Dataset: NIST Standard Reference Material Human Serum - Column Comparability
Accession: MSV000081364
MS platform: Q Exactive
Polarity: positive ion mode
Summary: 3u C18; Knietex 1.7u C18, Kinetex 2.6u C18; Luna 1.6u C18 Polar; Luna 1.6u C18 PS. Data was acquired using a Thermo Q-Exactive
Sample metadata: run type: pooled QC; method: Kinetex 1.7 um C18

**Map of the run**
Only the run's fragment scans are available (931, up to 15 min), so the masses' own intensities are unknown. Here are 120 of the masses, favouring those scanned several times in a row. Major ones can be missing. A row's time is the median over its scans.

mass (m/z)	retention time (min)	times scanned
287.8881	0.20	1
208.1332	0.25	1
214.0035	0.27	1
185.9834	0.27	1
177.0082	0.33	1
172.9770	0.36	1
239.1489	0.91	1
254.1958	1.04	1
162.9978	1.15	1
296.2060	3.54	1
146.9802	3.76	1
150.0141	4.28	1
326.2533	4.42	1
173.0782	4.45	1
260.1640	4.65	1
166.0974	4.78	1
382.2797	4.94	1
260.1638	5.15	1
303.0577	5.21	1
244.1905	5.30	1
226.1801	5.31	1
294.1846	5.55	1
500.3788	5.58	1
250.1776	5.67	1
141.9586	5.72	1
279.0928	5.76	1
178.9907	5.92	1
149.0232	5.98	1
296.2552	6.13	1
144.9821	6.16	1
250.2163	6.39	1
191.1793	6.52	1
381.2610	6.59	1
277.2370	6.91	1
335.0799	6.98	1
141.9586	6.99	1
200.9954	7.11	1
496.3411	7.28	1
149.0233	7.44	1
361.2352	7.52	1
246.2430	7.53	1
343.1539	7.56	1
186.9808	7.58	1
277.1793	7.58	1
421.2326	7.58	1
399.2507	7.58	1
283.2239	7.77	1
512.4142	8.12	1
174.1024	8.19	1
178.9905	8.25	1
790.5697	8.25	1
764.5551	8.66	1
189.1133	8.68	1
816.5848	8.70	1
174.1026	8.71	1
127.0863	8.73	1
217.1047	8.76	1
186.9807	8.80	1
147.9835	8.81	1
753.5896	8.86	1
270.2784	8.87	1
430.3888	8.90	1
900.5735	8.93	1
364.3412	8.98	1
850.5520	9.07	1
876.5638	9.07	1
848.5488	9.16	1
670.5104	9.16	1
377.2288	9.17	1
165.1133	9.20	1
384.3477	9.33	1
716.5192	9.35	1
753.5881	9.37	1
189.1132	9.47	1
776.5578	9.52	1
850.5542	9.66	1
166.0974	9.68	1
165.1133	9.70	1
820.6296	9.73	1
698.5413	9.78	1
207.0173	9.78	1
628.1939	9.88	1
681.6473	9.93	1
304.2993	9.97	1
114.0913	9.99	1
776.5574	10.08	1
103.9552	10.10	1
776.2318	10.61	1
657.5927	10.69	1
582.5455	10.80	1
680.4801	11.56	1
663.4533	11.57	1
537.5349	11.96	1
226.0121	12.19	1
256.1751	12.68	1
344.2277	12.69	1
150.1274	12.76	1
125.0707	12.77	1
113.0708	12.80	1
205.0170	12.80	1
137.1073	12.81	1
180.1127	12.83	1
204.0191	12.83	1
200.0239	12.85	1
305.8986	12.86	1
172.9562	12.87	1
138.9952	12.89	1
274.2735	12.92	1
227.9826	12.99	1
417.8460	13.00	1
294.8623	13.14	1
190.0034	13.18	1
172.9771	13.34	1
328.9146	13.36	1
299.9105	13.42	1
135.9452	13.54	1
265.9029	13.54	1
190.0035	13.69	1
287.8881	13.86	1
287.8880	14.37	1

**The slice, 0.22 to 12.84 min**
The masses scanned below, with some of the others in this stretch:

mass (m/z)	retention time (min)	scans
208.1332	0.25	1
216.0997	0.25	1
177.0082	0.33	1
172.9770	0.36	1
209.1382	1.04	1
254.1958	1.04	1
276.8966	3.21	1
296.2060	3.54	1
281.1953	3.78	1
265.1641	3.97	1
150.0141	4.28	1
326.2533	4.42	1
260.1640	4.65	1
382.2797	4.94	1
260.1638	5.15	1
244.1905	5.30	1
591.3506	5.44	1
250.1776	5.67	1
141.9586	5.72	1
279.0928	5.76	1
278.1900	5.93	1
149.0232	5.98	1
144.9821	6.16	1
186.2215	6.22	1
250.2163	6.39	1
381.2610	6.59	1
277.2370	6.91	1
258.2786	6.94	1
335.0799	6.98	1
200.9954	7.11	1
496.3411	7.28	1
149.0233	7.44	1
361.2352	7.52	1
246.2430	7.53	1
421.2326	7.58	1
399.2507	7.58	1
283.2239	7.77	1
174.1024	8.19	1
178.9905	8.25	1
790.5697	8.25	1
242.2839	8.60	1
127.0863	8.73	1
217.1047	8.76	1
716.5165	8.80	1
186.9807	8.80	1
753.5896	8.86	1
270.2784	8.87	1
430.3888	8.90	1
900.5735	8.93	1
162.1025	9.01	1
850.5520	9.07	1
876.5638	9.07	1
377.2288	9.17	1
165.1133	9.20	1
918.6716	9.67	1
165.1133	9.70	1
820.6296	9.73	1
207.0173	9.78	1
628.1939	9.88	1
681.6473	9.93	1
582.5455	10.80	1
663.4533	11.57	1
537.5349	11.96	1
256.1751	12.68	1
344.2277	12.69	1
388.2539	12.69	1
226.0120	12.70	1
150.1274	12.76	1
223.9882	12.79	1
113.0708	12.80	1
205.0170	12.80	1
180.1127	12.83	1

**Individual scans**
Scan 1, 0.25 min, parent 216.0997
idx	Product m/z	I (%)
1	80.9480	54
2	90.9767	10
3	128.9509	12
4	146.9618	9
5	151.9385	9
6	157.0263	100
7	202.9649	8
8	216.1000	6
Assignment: The ion is C11H15NNaO2+. Another ion of the same compound would help confirm this.
Fragment ions: 157.0263 C8H6NaO2+ (loss of C3H9N); 216.1000 C11H15NNaO2+ (precursor)

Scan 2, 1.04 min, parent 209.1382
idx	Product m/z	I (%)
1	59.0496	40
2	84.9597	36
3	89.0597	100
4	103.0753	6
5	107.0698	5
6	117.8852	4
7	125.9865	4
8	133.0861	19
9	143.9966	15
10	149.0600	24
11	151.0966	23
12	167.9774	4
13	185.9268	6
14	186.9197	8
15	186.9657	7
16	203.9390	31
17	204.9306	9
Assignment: Likely formula C9H20O5 ([M+H]+, ion C9H21O5+).
Candidates for C9H20O5 [M+H]+, with the chance of each: COCCOCCOCCOCCO 11%; 2-[2-[2-(2-hydroxyethoxy)ethoxy]ethoxy]propan-1-ol, CC(CO)OCCOCCOCCO (in silico) 7%; 3-[2-[2-(2-hydroxyethoxy)ethoxy]ethoxy]propan-1-ol, OCCCOCCOCCOCCO (in silico) 4%; other 78%
Fragment ions: 59.0496 C3H7O+; 89.0597 C4H9O2+; 103.0753 C5H11O2+; 107.0698 C4H11O3+; 133.0861 C6H13O3+ (loss of C3H8O2); 151.0966 C6H15O4+ (loss of C3H6O)

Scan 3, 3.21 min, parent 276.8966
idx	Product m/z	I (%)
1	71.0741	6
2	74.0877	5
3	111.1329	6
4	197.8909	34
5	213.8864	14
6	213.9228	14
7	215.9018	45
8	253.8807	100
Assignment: Reads as inorganic or metal-containing ion.

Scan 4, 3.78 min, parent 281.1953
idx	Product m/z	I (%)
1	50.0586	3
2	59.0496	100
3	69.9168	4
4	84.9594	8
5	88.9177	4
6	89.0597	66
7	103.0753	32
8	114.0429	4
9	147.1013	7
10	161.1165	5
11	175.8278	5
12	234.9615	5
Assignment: Likely formula C13H28O6 ([M+H]+, ion C13H29O6+).
Fragment ions: 59.0496 C3H7O+; 89.0597 C4H9O2+; 103.0753 C5H11O2+; 147.1013 C7H15O3+; 161.1165 C8H17O3+

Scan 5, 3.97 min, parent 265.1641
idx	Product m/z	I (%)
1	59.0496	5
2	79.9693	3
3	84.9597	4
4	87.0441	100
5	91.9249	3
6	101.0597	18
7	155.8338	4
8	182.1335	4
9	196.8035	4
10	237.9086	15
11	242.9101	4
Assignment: Ion formula probably C12H25O6+. Another ion of the same compound would help confirm this.
Fragment ions: 59.0496 C3H7O+; 87.0441 C4H7O2+; 101.0597 C5H9O2+

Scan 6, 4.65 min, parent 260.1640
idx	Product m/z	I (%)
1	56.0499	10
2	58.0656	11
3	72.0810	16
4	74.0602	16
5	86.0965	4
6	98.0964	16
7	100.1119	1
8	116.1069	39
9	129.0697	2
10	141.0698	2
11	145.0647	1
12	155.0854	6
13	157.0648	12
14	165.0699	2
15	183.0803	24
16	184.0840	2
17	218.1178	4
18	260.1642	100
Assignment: Likely formula C16H21NO2 ([M+H]+, ion C16H22NO2+).
Fragment ions: 56.0499 C3H6N+; 58.0656 C3H8N+; 72.0810 C4H10N+; 74.0602 C3H8NO+; 86.0965 C5H12N+; 98.0964 C6H12N+; 116.1069 C6H14NO+; 141.0698 C11H9+; 155.0854 C12H11+; 157.0648 C11H9O+; 165.0699 C13H9+; 183.0803 C13H11O+; 218.1178 C13H16NO2+ (loss of C3H6); 260.1642 C16H22NO2+ (precursor)

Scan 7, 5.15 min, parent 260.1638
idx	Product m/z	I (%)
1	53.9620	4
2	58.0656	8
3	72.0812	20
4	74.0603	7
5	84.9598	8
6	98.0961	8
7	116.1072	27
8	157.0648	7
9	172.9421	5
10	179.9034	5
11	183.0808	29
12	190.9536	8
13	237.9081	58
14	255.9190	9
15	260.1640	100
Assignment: Likely formula C16H21NO2 ([M+H]+, ion C16H22NO2+).
Fragment ions: 58.0656 C3H8N+; 72.0812 C4H10N+; 74.0603 C3H8NO+; 98.0961 C6H12N+; 116.1072 C6H14NO+; 157.0648 C11H9O+; 183.0808 C13H11O+; 260.1640 C16H22NO2+ (precursor)

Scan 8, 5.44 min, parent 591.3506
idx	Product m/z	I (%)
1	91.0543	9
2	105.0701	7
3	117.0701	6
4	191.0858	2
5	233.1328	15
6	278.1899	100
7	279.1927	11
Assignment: Ranked ion formulas (unconfirmed): C28H51N2O11+ 0.09.

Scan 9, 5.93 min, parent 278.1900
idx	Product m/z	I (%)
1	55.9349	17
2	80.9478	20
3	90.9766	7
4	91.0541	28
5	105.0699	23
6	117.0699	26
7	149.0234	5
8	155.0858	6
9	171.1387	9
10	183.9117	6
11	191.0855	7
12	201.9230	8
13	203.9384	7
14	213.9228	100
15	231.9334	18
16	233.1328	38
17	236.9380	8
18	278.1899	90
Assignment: The ion is C20H24N+.

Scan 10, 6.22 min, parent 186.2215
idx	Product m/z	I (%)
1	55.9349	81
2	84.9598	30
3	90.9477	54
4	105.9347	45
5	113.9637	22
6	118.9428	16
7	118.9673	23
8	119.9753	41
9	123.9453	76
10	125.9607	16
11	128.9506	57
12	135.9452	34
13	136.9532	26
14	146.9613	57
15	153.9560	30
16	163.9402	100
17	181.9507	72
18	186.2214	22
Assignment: Ion formula probably C12H28N+. The call may need more than this one scan. Some main peaks are unassigned, so the spectrum may be mixed.

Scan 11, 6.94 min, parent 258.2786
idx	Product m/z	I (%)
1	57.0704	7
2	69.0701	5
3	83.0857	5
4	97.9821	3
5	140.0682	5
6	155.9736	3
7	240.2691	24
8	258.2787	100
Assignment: Likely formula C16H35NO ([M+H]+, ion C16H36NO+).
Candidates for C16H35NO [M+H]+, with the chance of each: 1-aminohexadecan-2-ol, CCCCCCCCCCCCCCC(O)CN 13%; CCCCCCCCCCCCC(O)CCCN (in silico) 3%; other 84%
Fragment ions: 57.0704 C4H9+; 69.0701 C5H9+; 83.0857 C6H11+; 240.2691 C16H34N+ (loss of H2O); 258.2787 C16H36NO+ (precursor)

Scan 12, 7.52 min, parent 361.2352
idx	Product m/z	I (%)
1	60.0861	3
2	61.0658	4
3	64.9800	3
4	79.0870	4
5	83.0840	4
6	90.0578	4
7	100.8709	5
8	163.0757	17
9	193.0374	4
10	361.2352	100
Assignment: Ion formula probably C20H34NaO4+. Another ion of the same compound would help confirm this.

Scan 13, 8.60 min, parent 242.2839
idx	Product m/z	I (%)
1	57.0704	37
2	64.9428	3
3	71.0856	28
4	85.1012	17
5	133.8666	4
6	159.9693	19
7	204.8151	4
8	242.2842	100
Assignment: The ion is C16H36N+.
Fragment ions: 57.0704 C4H9+; 71.0856 C5H11+; 85.1012 C6H13+; 242.2842 C16H36N+ (precursor)

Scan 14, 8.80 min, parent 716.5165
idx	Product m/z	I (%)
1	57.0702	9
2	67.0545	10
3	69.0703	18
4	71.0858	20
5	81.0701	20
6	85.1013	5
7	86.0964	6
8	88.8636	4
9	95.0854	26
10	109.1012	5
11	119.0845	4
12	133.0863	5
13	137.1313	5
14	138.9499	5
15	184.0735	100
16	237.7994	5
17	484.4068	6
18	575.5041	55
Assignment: Not annotated.

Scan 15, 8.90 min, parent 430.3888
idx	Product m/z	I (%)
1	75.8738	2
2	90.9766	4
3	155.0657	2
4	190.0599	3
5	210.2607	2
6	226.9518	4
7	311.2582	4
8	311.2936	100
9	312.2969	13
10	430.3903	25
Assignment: Tentatively bis(2-hydroxyethyl)-methyl-(2-octadecanoyloxyethyl)azanium, CCCCCCCCCCCCCCCCCC(=O)OCC[N+](C)(CCO)CCO or a related isomer (C25H52NO4, [M]+).
Candidates, with the chance of each: bis(2-hydroxyethyl)-methyl-(2-octadecanoyloxyethyl)azanium, CCCCCCCCCCCCCCCCCC(=O)OCC[N+](C)(CCO)CCO as [M]+ 36%; 2-(2-prop-2-enoxyethoxy)ethyl octadecanoate, C=CCOCCOCCOC(=O)CCCCCCCCCCCCCCCCC as [M+NH4]+ 4%; 2-[2-[2-(methylamino)ethoxy]ethoxy]ethyl octadecanoate, CCCCCCCCCCCCCCCCCC(=O)OCCOCCOCCNC as [M+H]+ 3%; other 57%
Fragment ions: 311.2936 C20H39O2+; 430.3903 C25H52NO4+ (precursor)

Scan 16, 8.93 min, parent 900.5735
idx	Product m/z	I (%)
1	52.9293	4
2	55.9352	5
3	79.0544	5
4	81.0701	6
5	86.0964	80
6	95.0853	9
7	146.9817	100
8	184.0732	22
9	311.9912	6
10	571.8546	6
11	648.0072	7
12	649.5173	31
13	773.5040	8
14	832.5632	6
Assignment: No annotation.

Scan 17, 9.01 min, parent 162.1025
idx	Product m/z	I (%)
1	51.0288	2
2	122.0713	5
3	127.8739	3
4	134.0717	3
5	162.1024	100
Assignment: Likely formula C9H11N3 ([M+H]+, ion C9H12N3+).
Candidates for C9H11N3 [M+H]+, with the chance of each: 3,5-diazatricyclo[6.2.1.02,7]undeca-2,4,6-trien-4-amine, Nc1ncc2c(n1)C1CCC2C1 26%; other 74%
Fragment ions: 122.0713 C6H8N3+ (loss of C3H4); 134.0717 C7H8N3+ (loss of C2H4); 162.1024 C9H12N3+ (precursor)

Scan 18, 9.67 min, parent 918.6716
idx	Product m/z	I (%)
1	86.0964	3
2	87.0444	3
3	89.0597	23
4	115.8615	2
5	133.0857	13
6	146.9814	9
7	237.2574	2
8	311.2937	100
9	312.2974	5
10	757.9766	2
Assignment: Tentatively CCCCCCCCCCCCCCCCCC(=O)OCCOCCOCCOCCOCCOCCOCCOCCOCCOCCOCCOCCOCCOCCO or a related isomer (C46H92O16, [M+NH4]+).
Fragment ions: 89.0597 C4H9O2+; 133.0857 C6H13O3+; 311.2937 C20H39O2+

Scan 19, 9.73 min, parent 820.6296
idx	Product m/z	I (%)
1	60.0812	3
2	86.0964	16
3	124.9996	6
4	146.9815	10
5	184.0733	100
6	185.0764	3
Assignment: Ion formula probably C45H88N3NaO6P+. Another ion of the same compound would help confirm this.
Fragment ions: 86.0964 C5H12N+; 146.9815 C2H5NaO4P+

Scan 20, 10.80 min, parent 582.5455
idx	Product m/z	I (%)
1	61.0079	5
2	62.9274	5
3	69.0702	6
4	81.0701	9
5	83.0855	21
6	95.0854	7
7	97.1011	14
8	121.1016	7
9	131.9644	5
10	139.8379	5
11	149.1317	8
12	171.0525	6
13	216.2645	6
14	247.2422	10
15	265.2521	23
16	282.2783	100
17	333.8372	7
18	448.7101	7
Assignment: Likely formula C36H71NO4 ([M+H]+, ion C36H72NO4+).
Fragment ions: 69.0702 C5H9+; 81.0701 C6H9+; 83.0855 C6H11+; 95.0854 C7H11+; 97.1011 C7H13+; 121.1016 C9H13+; 149.1317 C11H17+; 247.2422 C18H31+; 265.2521 C18H33O+; 282.2783 C18H36NO+

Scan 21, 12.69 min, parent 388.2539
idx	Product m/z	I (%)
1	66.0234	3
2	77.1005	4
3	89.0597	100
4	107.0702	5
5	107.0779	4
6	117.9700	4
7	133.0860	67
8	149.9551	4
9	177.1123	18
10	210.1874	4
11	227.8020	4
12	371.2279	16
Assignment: Likely Octaethylene glycol, OCCOCCOCCOCCOCCOCCOCCOCCO (C16H34O9, [M+NH4]+).
Candidates for C16H34O9 [M+NH4]+, with the chance of each: Octaethylene glycol, OCCOCCOCCOCCOCCOCCOCCOCCO 89%; other 11%
Fragment ions: 89.0597 C4H9O2+ (piece *CCOCCO); 107.0702 C4H11O3+ (piece *OCCOCCO); 133.0860 C6H13O3+ (piece *CCOCCOCCO); 177.1123 C8H17O4+ (piece *CCOCCOCCOCCO); 371.2279 C16H35O9+ (loss of NH3)

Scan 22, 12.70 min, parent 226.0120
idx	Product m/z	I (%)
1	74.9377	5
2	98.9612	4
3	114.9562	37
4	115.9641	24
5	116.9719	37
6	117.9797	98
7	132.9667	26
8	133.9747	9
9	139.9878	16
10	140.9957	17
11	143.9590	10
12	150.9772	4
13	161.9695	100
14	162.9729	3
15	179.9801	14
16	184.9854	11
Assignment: Reads as inorganic or metal-containing ion.

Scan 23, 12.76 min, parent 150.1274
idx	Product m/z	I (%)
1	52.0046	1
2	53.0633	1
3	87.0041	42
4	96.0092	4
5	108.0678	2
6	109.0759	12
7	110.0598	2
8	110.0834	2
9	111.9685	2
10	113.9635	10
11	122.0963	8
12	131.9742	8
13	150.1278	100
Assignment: Ion formula probably C10H16N+. A better scan would help confirm this.

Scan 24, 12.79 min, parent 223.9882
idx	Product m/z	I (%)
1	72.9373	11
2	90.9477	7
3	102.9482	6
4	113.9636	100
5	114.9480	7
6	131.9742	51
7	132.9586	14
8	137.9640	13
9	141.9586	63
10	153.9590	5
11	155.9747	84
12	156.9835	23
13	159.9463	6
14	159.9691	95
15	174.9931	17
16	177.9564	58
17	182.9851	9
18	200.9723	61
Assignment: Reads as inorganic or metal-containing ion.

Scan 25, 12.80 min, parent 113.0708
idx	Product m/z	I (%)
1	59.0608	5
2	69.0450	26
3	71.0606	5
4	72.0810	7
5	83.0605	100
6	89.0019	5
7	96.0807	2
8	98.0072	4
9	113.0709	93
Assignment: Likely formula C5H8N2O ([M+H]+, ion C5H9N2O+).
Fragment ions: 59.0608 C2H7N2+ (loss of C3H2O); 69.0450 C3H5N2+ (loss of C2H4O); 71.0606 C3H7N2+ (loss of C2H2O); 83.0605 C4H7N2+ (loss of CH2O); 113.0709 C5H9N2O+ (precursor)

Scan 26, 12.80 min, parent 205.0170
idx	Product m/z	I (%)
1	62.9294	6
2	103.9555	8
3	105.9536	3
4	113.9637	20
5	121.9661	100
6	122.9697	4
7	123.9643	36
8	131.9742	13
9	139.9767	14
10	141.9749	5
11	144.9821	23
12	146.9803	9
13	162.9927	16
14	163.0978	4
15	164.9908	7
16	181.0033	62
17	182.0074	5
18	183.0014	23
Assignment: Reads as inorganic or metal-containing ion. A better scan would help confirm this.

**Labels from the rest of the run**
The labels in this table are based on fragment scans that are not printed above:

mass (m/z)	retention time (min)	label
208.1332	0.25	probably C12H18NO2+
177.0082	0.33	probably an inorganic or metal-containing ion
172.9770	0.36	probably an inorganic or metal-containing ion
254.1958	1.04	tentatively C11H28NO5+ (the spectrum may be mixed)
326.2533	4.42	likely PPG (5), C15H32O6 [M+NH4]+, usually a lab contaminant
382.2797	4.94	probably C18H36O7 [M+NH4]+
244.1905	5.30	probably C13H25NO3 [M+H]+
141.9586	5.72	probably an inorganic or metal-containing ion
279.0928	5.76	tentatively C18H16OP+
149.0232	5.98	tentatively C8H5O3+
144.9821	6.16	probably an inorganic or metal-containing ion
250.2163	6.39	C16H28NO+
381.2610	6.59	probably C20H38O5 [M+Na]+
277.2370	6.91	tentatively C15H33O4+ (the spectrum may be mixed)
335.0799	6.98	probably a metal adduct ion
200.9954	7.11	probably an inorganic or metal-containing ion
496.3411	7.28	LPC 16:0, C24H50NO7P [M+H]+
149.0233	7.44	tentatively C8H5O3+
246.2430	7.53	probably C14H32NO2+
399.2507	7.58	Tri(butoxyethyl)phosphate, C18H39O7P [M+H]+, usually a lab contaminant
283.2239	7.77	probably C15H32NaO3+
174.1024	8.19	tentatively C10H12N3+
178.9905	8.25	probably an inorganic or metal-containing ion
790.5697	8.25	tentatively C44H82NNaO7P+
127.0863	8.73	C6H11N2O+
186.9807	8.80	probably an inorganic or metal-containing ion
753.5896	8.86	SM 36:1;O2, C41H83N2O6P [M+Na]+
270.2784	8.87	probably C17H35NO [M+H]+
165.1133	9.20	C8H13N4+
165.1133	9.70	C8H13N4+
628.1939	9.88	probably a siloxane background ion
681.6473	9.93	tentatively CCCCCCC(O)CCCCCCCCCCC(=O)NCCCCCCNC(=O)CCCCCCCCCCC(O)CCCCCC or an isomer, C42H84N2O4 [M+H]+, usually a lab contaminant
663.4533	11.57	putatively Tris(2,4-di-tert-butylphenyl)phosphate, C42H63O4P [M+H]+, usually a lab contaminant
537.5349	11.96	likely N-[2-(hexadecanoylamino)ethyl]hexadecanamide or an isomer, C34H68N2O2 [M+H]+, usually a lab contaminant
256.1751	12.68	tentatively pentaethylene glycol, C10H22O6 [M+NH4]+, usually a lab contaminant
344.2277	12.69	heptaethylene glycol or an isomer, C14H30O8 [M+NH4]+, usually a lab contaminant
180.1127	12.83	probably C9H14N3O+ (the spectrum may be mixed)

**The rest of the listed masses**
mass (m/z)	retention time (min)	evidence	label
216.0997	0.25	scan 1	probably C11H15NNaO2+
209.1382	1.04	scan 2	probably C9H20O5 [M+H]+
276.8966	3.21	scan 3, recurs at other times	probably an inorganic or metal-containing ion (perhaps background, or a peak's tail)
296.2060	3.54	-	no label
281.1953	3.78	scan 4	probably C13H28O6 [M+H]+
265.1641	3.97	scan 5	tentatively C12H25O6+
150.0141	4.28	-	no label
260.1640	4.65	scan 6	probably C16H21NO2 [M+H]+
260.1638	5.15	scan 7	probably C16H21NO2 [M+H]+
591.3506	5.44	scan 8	no label
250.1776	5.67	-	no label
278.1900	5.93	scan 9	probably C20H24N+
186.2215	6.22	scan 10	tentatively C12H28N+ (the spectrum may be mixed)
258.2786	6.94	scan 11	probably C16H35NO [M+H]+
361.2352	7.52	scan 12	tentatively C20H34NaO4+
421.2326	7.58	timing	probably [M+Na]+ of the molecule that gives 399.2507 (Tri(butoxyethyl)phosphate), usually a lab contaminant
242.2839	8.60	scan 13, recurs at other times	C16H36N+ (perhaps background, or a peak's tail)
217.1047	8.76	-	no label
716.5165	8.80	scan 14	no label
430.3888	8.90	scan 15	tentatively bis(2-hydroxyethyl)-methyl-(2-octadecanoyloxyethyl)azanium or an isomer, C25H52NO4 [M]+, usually a lab contaminant
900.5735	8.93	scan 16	no label
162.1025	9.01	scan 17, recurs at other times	probably C9H11N3 [M+H]+ (perhaps background, or a peak's tail)
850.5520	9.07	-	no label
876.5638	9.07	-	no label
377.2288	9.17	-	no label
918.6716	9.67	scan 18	tentatively CCCCCCCCCCCCCCCCCC(=O)OCCOCCOCCOCCOCCOCCOCCOCCOCCOCCOCCOCCOCCOCCO or an isomer, C46H92O16 [M+NH4]+, usually a lab contaminant
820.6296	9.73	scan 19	tentatively C45H88N3NaO6P+
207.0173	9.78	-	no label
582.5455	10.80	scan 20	probably C36H71NO4 [M+H]+
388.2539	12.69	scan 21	likely Octaethylene glycol, C16H34O9 [M+NH4]+, usually a lab contaminant
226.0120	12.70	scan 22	probably an inorganic or metal-containing ion
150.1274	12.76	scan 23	tentatively C10H16N+
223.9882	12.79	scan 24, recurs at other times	probably an inorganic or metal-containing ion (perhaps background, or a peak's tail)
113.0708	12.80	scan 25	probably C5H8N2O [M+H]+
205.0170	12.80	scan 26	probably an inorganic or metal-containing ion

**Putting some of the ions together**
- At 7.58 min, 2 masses probably come from one molecule, Tri(butoxyethyl)phosphate (C18H39O7P), usually a lab contaminant: 399.2507 [M+H]+ and 421.2326 [M+Na]+.